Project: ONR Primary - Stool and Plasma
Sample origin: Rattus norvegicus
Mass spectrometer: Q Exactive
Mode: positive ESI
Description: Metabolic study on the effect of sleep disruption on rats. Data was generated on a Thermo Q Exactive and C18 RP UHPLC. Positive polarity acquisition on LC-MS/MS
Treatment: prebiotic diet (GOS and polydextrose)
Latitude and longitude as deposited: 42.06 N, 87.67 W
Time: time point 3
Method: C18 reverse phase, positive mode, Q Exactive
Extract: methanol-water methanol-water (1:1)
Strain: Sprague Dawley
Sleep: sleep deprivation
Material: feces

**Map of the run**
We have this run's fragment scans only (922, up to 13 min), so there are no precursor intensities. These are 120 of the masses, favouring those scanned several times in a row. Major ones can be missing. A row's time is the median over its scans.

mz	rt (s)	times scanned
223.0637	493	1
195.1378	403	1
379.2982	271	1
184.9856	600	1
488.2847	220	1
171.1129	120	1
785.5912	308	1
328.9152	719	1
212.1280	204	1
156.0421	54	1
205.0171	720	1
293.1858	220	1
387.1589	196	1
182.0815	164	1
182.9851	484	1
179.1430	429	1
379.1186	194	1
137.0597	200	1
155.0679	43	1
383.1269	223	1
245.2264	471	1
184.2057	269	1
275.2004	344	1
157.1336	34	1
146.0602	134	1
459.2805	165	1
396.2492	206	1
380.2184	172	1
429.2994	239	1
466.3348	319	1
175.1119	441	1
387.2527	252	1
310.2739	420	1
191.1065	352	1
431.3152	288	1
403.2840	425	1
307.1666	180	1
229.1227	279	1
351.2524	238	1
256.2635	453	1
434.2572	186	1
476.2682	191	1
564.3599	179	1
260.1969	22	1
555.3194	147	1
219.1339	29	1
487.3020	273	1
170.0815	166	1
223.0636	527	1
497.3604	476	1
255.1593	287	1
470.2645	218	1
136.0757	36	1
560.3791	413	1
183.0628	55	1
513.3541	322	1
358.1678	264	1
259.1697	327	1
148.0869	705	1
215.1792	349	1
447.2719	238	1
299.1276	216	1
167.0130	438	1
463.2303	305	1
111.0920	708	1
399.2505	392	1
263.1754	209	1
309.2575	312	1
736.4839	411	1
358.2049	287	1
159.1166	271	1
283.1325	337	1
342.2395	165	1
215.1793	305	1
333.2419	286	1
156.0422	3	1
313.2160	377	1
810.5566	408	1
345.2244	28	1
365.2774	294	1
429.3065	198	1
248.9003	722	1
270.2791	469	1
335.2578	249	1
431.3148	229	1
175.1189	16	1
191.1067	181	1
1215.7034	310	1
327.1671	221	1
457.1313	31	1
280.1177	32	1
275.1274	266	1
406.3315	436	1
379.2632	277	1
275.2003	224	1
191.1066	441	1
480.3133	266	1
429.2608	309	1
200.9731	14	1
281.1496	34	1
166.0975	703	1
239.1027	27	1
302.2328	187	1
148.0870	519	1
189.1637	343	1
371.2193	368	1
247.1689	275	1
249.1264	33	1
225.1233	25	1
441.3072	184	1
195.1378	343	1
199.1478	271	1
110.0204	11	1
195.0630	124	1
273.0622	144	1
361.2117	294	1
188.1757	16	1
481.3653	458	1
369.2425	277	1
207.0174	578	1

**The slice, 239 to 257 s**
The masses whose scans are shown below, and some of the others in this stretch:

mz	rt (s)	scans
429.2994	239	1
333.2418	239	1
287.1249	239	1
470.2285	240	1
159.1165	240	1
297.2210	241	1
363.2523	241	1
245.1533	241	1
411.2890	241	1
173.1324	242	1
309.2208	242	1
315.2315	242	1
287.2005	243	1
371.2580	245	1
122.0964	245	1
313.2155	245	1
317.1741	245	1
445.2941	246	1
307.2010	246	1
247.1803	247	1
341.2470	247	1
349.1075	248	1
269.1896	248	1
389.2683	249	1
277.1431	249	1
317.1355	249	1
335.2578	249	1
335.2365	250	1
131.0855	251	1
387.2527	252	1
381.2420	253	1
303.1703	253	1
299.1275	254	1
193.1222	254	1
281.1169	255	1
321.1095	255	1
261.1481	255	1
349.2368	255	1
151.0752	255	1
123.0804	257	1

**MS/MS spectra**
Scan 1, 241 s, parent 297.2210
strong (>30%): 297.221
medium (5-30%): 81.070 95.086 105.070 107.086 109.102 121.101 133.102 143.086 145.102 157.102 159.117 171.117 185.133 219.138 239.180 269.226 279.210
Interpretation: The ion is C21H29O+.
Peak assignments:
81.070 = C6H9+
95.086 = C7H11+
105.070 = C8H9+ loss of C13H20O
107.086 = C8H11+ loss of C13H18O
109.102 = C8H13+ loss of C13H16O
121.101 = C9H13+ loss of C12H16O
133.102 = C10H13+ loss of C11H16O
143.086 = C11H11+ loss of C10H18O
145.102 = C11H13+ loss of C10H16O
157.102 = C12H13+ loss of C9H16O
159.117 = C12H15+ loss of C9H14O
171.117 = C13H15+ loss of C8H14O
185.133 = C14H17+ loss of C7H12O
239.180 = C18H23+ loss of C3H6O
269.226 = C20H29+ loss of CO
297.221 = precursor

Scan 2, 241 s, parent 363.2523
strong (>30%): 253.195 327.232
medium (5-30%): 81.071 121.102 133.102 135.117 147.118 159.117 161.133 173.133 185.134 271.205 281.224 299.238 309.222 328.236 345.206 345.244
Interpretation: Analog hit: aphidicolin | CC1(CO)C(O)CCC2(C)C1CCC1CC3CC12CCC3(O)CO | [M+H-H2O]+ | delta +42.0106 | +C2H2O. Ion formula C22H35O4+. The scaffold is a hypothesis.
Peak assignments:
81.071 = C6H9+
121.102 = C9H13+
133.102 = C10H13+
135.117 = C10H15+
147.118 = C11H15+
159.117 = C12H15+
161.133 = C12H17+
173.133 = C13H17+ loss of C9H18O4
185.134 = C14H17+ loss of C8H18O4
299.238 = C21H31O+ loss of CH2O2 + H2O
309.222 = C22H29O+ loss of 3 H2O
327.232 = C22H31O2+ loss of 2 H2O
345.244 = C22H33O3+ loss of H2O

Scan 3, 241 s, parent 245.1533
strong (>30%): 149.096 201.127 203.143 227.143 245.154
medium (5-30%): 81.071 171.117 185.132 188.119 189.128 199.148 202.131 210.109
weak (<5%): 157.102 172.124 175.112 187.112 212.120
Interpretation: The ion is C16H21O2+.
Peak assignments:
81.071 = C6H9+ loss of C10H12O2
149.096 = C10H13O+ loss of C6H8O
157.102 = C12H13+ loss of C4H8O2
171.117 = C13H15+ loss of C3H6O2
175.112 = C12H15O+ loss of C4H6O
185.132 = C14H17+ loss of C2H4O2
187.112 = C13H15O+ loss of C3H6O
189.128 = C13H17O+ loss of C3H4O
199.148 = C15H19+ loss of CH2O2
201.127 = C14H17O+ loss of C2H4O
203.143 = C14H19O+ loss of C2H2O
227.143 = C16H19O+ loss of H2O
245.154 = precursor

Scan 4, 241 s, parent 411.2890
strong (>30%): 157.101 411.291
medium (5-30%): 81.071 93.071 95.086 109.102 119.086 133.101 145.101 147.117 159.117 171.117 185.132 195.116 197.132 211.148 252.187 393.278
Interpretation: The ion is C27H39O3+.
Peak assignments:
81.071 = C6H9+
93.071 = C7H9+
95.086 = C7H11+
109.102 = C8H13+
119.086 = C9H11+
133.101 = C10H13+
145.101 = C11H13+
147.117 = C11H15+
157.101 = C12H13+
159.117 = C12H15+
171.117 = C13H15+
185.132 = C14H17+
195.116 = C15H15+
197.132 = C15H17+
211.148 = C16H19+
252.187 = C19H24+•
393.278 = C27H37O2+ loss of H2O
411.291 = precursor

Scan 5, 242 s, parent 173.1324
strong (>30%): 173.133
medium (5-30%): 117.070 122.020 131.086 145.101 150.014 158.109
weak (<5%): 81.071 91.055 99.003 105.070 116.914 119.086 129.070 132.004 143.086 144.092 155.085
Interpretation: The ion is C13H17+.
Peak assignments:
81.071 = C6H9+ loss of C7H8
91.055 = C7H7+ loss of C6H10
105.070 = C8H9+ loss of C5H8
117.070 = C9H9+ loss of C4H8
119.086 = C9H11+ loss of C4H6
129.070 = C10H9+ loss of C3H8
131.086 = C10H11+ loss of C3H6
143.086 = C11H11+ loss of C2H6
145.101 = C11H13+ loss of C2H4
158.109 = C12H14+•
173.133 = precursor
Chance of each structure:
4,6,7-trimethyl-1,2,3,4-tetrahydronaphthalen-1-ol, Cc1cc2c(cc1C)C(O)CCC2C as [M+H-H2O]+ 0.10
2,2,4,7-tetramethyl-1,3-dihydroinden-1-ol, Cc1ccc(C)c2c1CC(C)(C)C2O as [M+H-H2O]+ 0.04
1,1,6-Trimethyl-1,2-dihydronaphthalene, Cc1ccc2c(c1)C=CCC2(C)C as [M+H]+ 0.03
not listed 0.83

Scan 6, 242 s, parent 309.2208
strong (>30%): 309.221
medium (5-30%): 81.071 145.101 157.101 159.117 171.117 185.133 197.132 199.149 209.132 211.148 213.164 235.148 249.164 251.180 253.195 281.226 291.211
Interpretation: The ion is C22H29O+.
Peak assignments:
81.071 = C6H9+
145.101 = C11H13+ loss of C11H16O
157.101 = C12H13+ loss of C10H16O
159.117 = C12H15+ loss of C10H14O
171.117 = C13H15+ loss of C9H14O
185.133 = C14H17+ loss of C8H12O
197.132 = C15H17+ loss of C7H12O
199.149 = C15H19+ loss of C7H10O
209.132 = C16H17+ loss of C6H12O
211.148 = C16H19+ loss of C6H10O
213.164 = C16H21+ loss of C6H8O
235.148 = C18H19+ loss of C4H10O
249.164 = C19H21+ loss of C3H8O
251.180 = C19H23+ loss of C3H6O
253.195 = C19H25+ loss of C3H4O
281.226 = C21H29+ loss of CO
291.211 = C22H27+ loss of H2O
309.221 = precursor

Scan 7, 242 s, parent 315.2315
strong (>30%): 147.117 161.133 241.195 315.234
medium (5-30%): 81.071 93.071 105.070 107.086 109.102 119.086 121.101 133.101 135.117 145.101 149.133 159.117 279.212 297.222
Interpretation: The ion is C21H31O2+.
Peak assignments:
81.071 = C6H9+
93.071 = C7H9+
105.070 = C8H9+
107.086 = C8H11+
109.102 = C8H13+
119.086 = C9H11+ loss of C12H20O2
121.101 = C9H13+ loss of C12H18O2
133.101 = C10H13+ loss of C11H18O2
135.117 = C10H15+ loss of C11H16O2
145.101 = C11H13+ loss of C10H18O2
147.117 = C11H15+ loss of C10H16O2
149.133 = C11H17+ loss of C10H14O2
159.117 = C12H15+ loss of C9H16O2
161.133 = C12H17+ loss of C9H14O2
241.195 = C18H25+ loss of C3H6O2
297.222 = C21H29O+ loss of H2O
315.234 = precursor

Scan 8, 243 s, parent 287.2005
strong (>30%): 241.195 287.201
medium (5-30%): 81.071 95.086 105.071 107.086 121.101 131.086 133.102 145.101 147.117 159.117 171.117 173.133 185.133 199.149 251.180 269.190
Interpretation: The ion is C19H27O2+.
Peak assignments:
81.071 = C6H9+
95.086 = C7H11+ loss of C12H16O2
105.071 = C8H9+ loss of C11H18O2
107.086 = C8H11+ loss of C11H16O2
121.101 = C9H13+ loss of C10H14O2
131.086 = C10H11+ loss of C9H16O2
133.102 = C10H13+ loss of C9H14O2
145.101 = C11H13+ loss of C8H14O2
147.117 = C11H15+ loss of C8H12O2
159.117 = C12H15+ loss of C7H12O2
171.117 = C13H15+ loss of C6H12O2
173.133 = C13H17+ loss of C6H10O2
185.133 = C14H17+ loss of C5H10O2
199.149 = C15H19+ loss of C4H8O2
241.195 = C18H25+ loss of CH2O2
251.180 = C19H23+ loss of 2 H2O
269.190 = C19H25O+ loss of H2O
287.201 = precursor

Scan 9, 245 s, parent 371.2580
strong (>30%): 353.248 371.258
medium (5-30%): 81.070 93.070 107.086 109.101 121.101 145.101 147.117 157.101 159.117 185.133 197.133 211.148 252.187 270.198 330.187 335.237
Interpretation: The ion is C24H35O3+. Likely class: Steroids and steroid derivatives.
Peak assignments:
81.070 = C6H9+
93.070 = C7H9+
107.086 = C8H11+
109.101 = C8H13+
121.101 = C9H13+
145.101 = C11H13+
147.117 = C11H15+
157.101 = C12H13+
159.117 = C12H15+
185.133 = C14H17+ loss of C10H18O3
197.133 = C15H17+ loss of C9H18O3
211.148 = C16H19+ loss of C8H16O3
252.187 = C19H24+•
270.198 = C19H26O+•
335.237 = C24H31O+ loss of 2 H2O
353.248 = C24H33O2+ loss of H2O
371.258 = precursor

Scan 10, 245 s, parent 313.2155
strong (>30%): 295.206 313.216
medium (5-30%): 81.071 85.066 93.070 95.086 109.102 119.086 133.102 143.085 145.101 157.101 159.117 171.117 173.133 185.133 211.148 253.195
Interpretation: The ion is C21H29O2+.
Peak assignments:
81.071 = C6H9+
85.066 = C5H9O+
93.070 = C7H9+
95.086 = C7H11+
109.102 = C8H13+
119.086 = C9H11+ loss of C12H18O2
133.102 = C10H13+ loss of C11H16O2
143.085 = C11H11+ loss of C10H18O2
145.101 = C11H13+ loss of C10H16O2
157.101 = C12H13+ loss of C9H16O2
159.117 = C12H15+ loss of C9H14O2
171.117 = C13H15+ loss of C8H14O2
173.133 = C13H17+ loss of C8H12O2
185.133 = C14H17+ loss of C7H12O2
211.148 = C16H19+ loss of C5H10O2
253.195 = C19H25+ loss of C2H4O2
295.206 = C21H27O+ loss of H2O
313.216 = precursor

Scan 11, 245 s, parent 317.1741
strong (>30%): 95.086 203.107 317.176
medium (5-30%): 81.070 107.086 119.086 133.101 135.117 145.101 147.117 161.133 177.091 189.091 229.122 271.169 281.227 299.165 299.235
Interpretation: The ion is C19H25O4+.
Peak assignments:
81.070 = C6H9+
95.086 = C7H11+
107.086 = C8H11+
119.086 = C9H11+ loss of C10H14O4
133.101 = C10H13+ loss of C9H12O4
135.117 = C10H15+ loss of C9H10O4
145.101 = C11H13+ loss of C8H12O4
147.117 = C11H15+ loss of C8H10O4
161.133 = C12H17+ loss of C7H8O4
177.091 = C11H13O2+ loss of C8H12O2
189.091 = C12H13O2+ loss of C7H12O2
203.107 = C13H15O2+ loss of C6H10O2
229.122 = C15H17O2+ loss of C4H8O2
271.169 = C18H23O2+ loss of CH2O2
299.165 = C19H23O3+ loss of H2O
317.176 = precursor

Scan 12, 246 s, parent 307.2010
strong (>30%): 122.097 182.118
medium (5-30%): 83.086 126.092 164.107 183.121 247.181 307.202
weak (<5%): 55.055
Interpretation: Best ion formula, uncertain: C17H27N2O3+.
Peak assignments:
83.086 = C6H11+
122.097 = C8H12N+ loss of C9H15NO3
126.092 = C7H12NO+ loss of C10H15NO2
164.107 = C10H14NO+ loss of C7H13NO2
182.118 = C10H16NO2+ loss of C7H11NO
247.181 = C15H23N2O+ loss of C2H4O2
307.202 = precursor

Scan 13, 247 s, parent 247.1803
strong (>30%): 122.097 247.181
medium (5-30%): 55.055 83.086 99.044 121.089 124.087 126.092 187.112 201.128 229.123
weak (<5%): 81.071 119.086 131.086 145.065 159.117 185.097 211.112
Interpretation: The ion is C15H23N2O+.
Peak assignments:
55.055 = C4H7+ loss of C11H16N2O
83.086 = C6H11+ loss of C9H12N2O
122.097 = C8H12N+ loss of C7H11NO
126.092 = C7H12NO+ loss of C8H11N
187.112 = C13H15O+ loss of C2H8N2
201.128 = C14H17O+ loss of CH6N2
247.181 = precursor

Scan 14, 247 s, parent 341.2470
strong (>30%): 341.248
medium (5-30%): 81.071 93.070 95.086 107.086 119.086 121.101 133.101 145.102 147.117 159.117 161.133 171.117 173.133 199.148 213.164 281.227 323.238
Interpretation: The ion is C23H33O2+.
Peak assignments:
81.071 = C6H9+
93.070 = C7H9+
95.086 = C7H11+
107.086 = C8H11+
119.086 = C9H11+
121.101 = C9H13+
133.101 = C10H13+
145.102 = C11H13+ loss of C12H20O2
147.117 = C11H15+ loss of C12H18O2
159.117 = C12H15+ loss of C11H18O2
161.133 = C12H17+ loss of C11H16O2
171.117 = C13H15+ loss of C10H18O2
173.133 = C13H17+ loss of C10H16O2
199.148 = C15H19+ loss of C8H14O2
213.164 = C16H21+ loss of C7H12O2
281.227 = C21H29+ loss of C2H4O2
323.238 = C23H31O+ loss of H2O
341.248 = precursor

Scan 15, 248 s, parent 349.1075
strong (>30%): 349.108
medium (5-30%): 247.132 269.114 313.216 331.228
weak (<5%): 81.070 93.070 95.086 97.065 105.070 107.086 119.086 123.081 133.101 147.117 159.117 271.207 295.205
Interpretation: Ion C16H22NaO5S+, likely [M+Na]+ of C16H22O5S; structure open. A better scan would help confirm this.
Peak assignments:
81.070 = C6H9+
93.070 = C7H9+
95.086 = C7H11+
97.065 = C6H9O+
105.070 = C8H9+
107.086 = C8H11+
119.086 = C9H11+
123.081 = C8H11O+
133.101 = C10H13+
147.117 = C11H15+
159.117 = C12H15+ loss of C4H7NaO5S
247.132 = C15H19O3+ loss of CH3NaO2S
269.114 = C15H18NaO3+ loss of CH4O2S
349.108 = precursor

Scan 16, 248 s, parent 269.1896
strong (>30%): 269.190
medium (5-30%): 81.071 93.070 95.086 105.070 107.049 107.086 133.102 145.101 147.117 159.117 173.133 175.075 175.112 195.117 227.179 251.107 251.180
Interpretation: The ion is C19H25O+.
Peak assignments:
81.071 = C6H9+ loss of C13H16O
93.070 = C7H9+ loss of C12H16O
95.086 = C7H11+ loss of C12H14O
105.070 = C8H9+ loss of C11H16O
107.049 = C7H7O+ loss of C12H18
107.086 = C8H11+ loss of C11H14O
133.102 = C10H13+ loss of C9H12O
145.101 = C11H13+ loss of C8H12O
147.117 = C11H15+ loss of C8H10O
159.117 = C12H15+ loss of C7H10O
173.133 = C13H17+ loss of C6H8O
175.112 = C12H15O+ loss of C7H10
195.117 = C15H15+ loss of C4H10O
227.179 = C17H23+ loss of C2H2O
251.180 = C19H23+ loss of H2O
269.190 = precursor

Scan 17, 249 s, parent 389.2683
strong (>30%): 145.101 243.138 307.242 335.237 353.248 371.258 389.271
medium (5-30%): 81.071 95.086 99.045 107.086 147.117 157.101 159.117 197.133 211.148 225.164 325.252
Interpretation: The ion is C24H37O4+.
Peak assignments:
81.071 = C6H9+
95.086 = C7H11+
99.045 = C5H7O2+
107.086 = C8H11+
145.101 = C11H13+
147.117 = C11H15+
157.101 = C12H13+
159.117 = C12H15+
197.133 = C15H17+ loss of C9H20O4
211.148 = C16H19+ loss of C8H18O4
225.164 = C17H21+ loss of C7H16O4
243.138 = C16H19O2+ loss of C8H18O2
307.242 = C23H31+
325.252 = C23H33O+ loss of CH2O2 + H2O
335.237 = C24H31O+ loss of 3 H2O
353.248 = C24H33O2+ loss of 2 H2O
371.258 = C24H35O3+ loss of H2O
389.271 = precursor

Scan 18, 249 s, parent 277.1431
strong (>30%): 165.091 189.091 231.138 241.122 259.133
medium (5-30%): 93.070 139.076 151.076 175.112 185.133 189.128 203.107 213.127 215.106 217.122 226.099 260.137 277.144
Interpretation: Ion C16H21O4+, likely [M+H]+ of C16H20O4; structure open.
Peak assignments:
93.070 = C7H9+ loss of C9H12O4
139.076 = C8H11O2+ loss of C8H10O2
151.076 = C9H11O2+ loss of C7H10O2
165.091 = C10H13O2+ loss of C6H8O2
175.112 = C12H15O+ loss of C4H6O3
185.133 = C14H17+ loss of C2H4O4
189.091 = C12H13O2+ loss of C4H8O2
189.128 = C13H17O+ loss of C3H4O3
203.107 = C13H15O2+ loss of C3H6O2
213.127 = C15H17O+ loss of CH2O2 + H2O
215.106 = C14H15O2+ loss of C2H6O2
217.122 = C14H17O2+ loss of C2H4O2
231.138 = C15H19O2+ loss of CH2O2
241.122 = C16H17O2+ loss of 2 H2O
259.133 = C16H19O3+ loss of H2O
277.144 = precursor
Chance of each structure:
CC1=C(C)C(=O)C(CCC2(C)CCC(=O)O2)=C(C)C1=O as [M+H]+ 0.21
CC(=CCC1=C(C)C(=O)C(C)=C(C)C1=O)CCC(=O)O as [M+H]+ 0.16
Tocopheronic acid, CC1=C(C)C(=O)C(CCC(C)(O)CCC(=O)O)=C(C)C1=O as [M+H-H2O]+ 0.07
not listed 0.56

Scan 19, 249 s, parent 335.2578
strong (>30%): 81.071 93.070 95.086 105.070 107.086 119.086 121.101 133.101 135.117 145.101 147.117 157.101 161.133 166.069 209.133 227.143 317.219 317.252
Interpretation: The ion is C21H35O3+.
Peak assignments:
81.071 = C6H9+
93.070 = C7H9+
95.086 = C7H11+
105.070 = C8H9+
107.086 = C8H11+
119.086 = C9H11+
121.101 = C9H13+
133.101 = C10H13+
135.117 = C10H15+
145.101 = C11H13+ loss of C10H22O3
147.117 = C11H15+ loss of C10H20O3
157.101 = C12H13+
161.133 = C12H17+ loss of C9H18O3
Chance of each structure for C21H34O3 [M+H]+:
CC(=O)C1CCC2C3CC(O)C4CC(O)CCC4(C)C3CCC12C 0.15
17a,20a-dihydroxy-5a-pregnan-3-one, CC(O)C1(O)CCC2C3CCC4CC(=O)CCC4(C)C3CCC21C 0.09
3alpha,12alpha-Dihydroxy-5beta-pregnan-20-one, CC(=O)C1CCC2C3CCC4CC(O)CCC4(C)C3CC(O)C12C 0.07
11-Keto-pregnanediol, CC(O)C1CCC2C3CCC4CC(O)CCC4(C)C3C(=O)CC12C 0.04
not listed 0.65

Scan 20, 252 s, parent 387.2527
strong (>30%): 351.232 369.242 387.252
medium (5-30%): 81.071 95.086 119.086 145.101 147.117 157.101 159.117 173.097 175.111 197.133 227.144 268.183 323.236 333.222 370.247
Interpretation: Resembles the [M+H]+ spectrum of 3a-7,12-diketo-cholanic-acid (CC(CCC(=O)O)C1CCC2C3C(=O)CC4CC(O)CCC4(C)C3CC(=O)C12C, m/z 405.2636); the precursor differs by -H2O. Ion formula C24H35O4+. The formula is firmer than the structure.
Peak assignments:
95.086 = C7H11+
119.086 = C9H11+
145.101 = C11H13+
147.117 = C11H15+
157.101 = C12H13+
159.117 = C12H15+
197.133 = C15H17+ loss of C9H18O4
227.144 = C16H19O+ loss of C8H16O3
323.236 = C23H31O+ loss of CH2O2 + H2O
333.222 = C24H29O+ loss of 3 H2O
351.232 = C24H31O2+ loss of 2 H2O
369.242 = C24H33O3+ loss of H2O
387.252 = precursor

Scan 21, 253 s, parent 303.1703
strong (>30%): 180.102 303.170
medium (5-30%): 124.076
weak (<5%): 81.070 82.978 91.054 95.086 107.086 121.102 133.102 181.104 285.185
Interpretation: Best ion formula, uncertain: C17H23N2O3+.
Peak assignments:
81.070 = C6H9+
95.086 = C7H11+
107.086 = C8H11+ loss of C9H12N2O3
124.076 = C7H10NO+ loss of C10H13NO2
180.102 = C10H14NO2+ loss of C7H9NO
303.170 = precursor

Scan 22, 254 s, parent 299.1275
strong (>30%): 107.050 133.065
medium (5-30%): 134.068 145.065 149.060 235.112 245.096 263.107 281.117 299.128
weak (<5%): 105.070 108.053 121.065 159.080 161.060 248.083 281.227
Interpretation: C18H18O4, seen as [M+H]+. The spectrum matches Enterolactone, O=C1OCC(Cc2cccc(O)c2)C1Cc1cccc(O)c1 (MSI level 2).
Peak assignments:
105.070 = C8H9+ loss of C10H10O4
107.050 = C7H7O+ (piece *Cc1cccc(O)c1)
121.065 = C8H9O+ loss of C10H10O3
133.065 = C9H9O+ loss of C9H10O3
145.065 = C10H9O+ loss of C8H10O3
149.060 = C9H9O2+ loss of C9H10O2
159.080 = C11H11O+ loss of C7H8O3
161.060 = C10H9O2+ loss of C8H10O2
235.112 = C17H15O+ loss of CH2O2 + H2O
245.096 = C18H13O+ loss of 3 H2O
263.107 = C18H15O2+ loss of 2 H2O
281.117 = C18H17O3+ loss of H2O
299.128 = precursor

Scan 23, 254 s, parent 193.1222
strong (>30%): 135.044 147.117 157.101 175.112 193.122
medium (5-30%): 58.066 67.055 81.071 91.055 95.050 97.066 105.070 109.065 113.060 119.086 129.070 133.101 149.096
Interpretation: The ion is C12H17O2+.
Peak assignments:
67.055 = C5H7+ loss of C7H10O2
81.071 = C6H9+ loss of C6H8O2
91.055 = C7H7+ loss of C5H10O2
95.050 = C6H7O+ loss of C6H10O
97.066 = C6H9O+ loss of C6H8O
105.070 = C8H9+ loss of C4H8O2
109.065 = C7H9O+ loss of C5H8O
113.060 = C6H9O2+ loss of C6H8
119.086 = C9H11+ loss of C3H6O2
129.070 = C10H9+
133.101 = C10H13+ loss of C2H4O2
135.044 = C8H7O2+ loss of C4H10
147.117 = C11H15+ loss of CH2O2
149.096 = C10H13O+ loss of C2H4O
157.101 = C12H13+ loss of 2 H2O
175.112 = C12H15O+ loss of H2O
193.122 = precursor

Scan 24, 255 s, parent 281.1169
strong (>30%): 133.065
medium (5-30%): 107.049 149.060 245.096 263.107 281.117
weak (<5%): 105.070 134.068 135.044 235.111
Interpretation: Comes out with scan 22, and the two masses fit one molecule, C18H18O4, as [M+H]+ there and [M+H-H2O]+ here. That would make the ion C18H17O3+.
Peak assignments:
107.049 = C7H7O+ loss of C11H10O2
133.065 = C9H9O+ loss of C9H8O2
149.060 = C9H9O2+ loss of C9H8O
245.096 = C18H13O+ loss of 2 H2O
263.107 = C18H15O2+ loss of H2O
281.117 = precursor

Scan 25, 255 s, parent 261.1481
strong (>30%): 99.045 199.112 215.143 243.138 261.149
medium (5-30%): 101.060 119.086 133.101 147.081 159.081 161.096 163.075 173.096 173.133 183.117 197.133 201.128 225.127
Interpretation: Ion C16H21O3+, likely [M+H]+ of C16H20O3; structure open.
Peak assignments:
99.045 = C5H7O2+ loss of C11H14O
101.060 = C5H9O2+ loss of C11H12O
119.086 = C9H11+ loss of C7H10O3
133.101 = C10H13+ loss of C6H8O3
147.081 = C10H11O+ loss of C6H10O2
159.081 = C11H11O+ loss of C5H10O2
161.096 = C11H13O+ loss of C5H8O2
163.075 = C10H11O2+ loss of C6H10O
173.096 = C12H13O+ loss of C4H8O2
173.133 = C13H17+ loss of C3H4O3
183.117 = C14H15+ loss of C2H6O3
197.133 = C15H17+ loss of CH2O2 + H2O
199.112 = C14H15O+ loss of C2H6O2
201.128 = C14H17O+ loss of C2H4O2
215.143 = C15H19O+ loss of CH2O2
225.127 = C16H17O+ loss of 2 H2O
243.138 = C16H19O2+ loss of H2O
261.149 = precursor
Chance of each structure:
CC(O)C=CC1C=CC(=O)C1=CCCCCCC(=O)O as [M+H-H2O]+ 0.05
CC=CCC1C=CC(=O)C1=CCC1CCCC(=O)O1 as [M+H]+ 0.05
not listed 0.90

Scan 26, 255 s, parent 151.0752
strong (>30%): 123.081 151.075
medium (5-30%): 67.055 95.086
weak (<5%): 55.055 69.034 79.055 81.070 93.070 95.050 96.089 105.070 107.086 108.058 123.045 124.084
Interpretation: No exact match. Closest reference: 4-Methylcatechol, Cc1ccc(O)c(O)c1 ([M+H]+ 125.0597), shifted by +26.0157 (+C2H2). Likely C9H10O2, observed as [M+H]+. Most simply C2H2 more (two carbons and a double bond), position undetermined. The formula is firmer than the structure.
Peak assignments:
55.055 = C4H7+ loss of C5H4O2
67.055 = C5H7+ loss of C4H4O2
69.034 = C4H5O+ loss of C5H6O
79.055 = C6H7+ loss of C3H4O2
81.070 = C6H9+ loss of C3H2O2
93.070 = C7H9+ loss of C2H2O2
95.050 = C6H7O+ loss of C3H4O
95.086 = C7H11+ loss of C2O2
105.070 = C8H9+ loss of CH2O2
107.086 = C8H11+ loss of CO2
123.081 = C8H11O+ loss of CO
151.075 = precursor

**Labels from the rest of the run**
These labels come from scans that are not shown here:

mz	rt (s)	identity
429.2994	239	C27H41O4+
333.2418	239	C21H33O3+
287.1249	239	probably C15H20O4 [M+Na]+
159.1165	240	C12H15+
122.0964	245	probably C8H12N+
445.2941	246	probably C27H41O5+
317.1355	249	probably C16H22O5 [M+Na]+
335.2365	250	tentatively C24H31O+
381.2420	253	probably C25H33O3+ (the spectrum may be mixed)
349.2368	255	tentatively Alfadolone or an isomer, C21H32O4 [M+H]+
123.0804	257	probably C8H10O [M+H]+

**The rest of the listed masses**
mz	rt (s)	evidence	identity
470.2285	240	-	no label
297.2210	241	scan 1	C21H29O+
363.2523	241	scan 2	C22H35O4+
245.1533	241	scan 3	C16H21O2+
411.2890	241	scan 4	C27H39O3+
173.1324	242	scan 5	C13H17+
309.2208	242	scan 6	C22H29O+
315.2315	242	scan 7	C21H31O2+
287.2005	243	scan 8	C19H27O2+
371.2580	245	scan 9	C24H35O3+
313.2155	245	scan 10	C21H29O2+
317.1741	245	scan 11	C19H25O4+
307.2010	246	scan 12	tentatively C17H27N2O3+
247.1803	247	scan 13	C15H23N2O+
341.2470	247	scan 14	C23H33O2+
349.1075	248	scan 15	probably C16H22O5S [M+Na]+
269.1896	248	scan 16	C19H25O+
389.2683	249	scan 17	C24H37O4+
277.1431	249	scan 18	probably C16H20O4 [M+H]+
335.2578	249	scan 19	C21H35O3+
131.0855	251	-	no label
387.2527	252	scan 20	C24H35O4+
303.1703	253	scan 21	tentatively C17H23N2O3+
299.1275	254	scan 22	putatively Enterolactone, C18H18O4 [M+H]+
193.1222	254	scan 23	C12H17O2+
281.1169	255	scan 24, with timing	probably [M+H-H2O]+ of the molecule that gives 299.1275 (putatively Enterolactone)
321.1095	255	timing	probably [M+Na]+ of the molecule that gives 299.1275 (putatively Enterolactone)
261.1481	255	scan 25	probably C16H20O3 [M+H]+
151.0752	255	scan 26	probably C9H10O2 [M+H]+

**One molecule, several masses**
- At 254 s, 3 masses probably come from one molecule, putatively Enterolactone (C18H18O4): 299.1275 [M+H]+, 321.1095 [M+Na]+ and 281.1169 [M+H-H2O]+.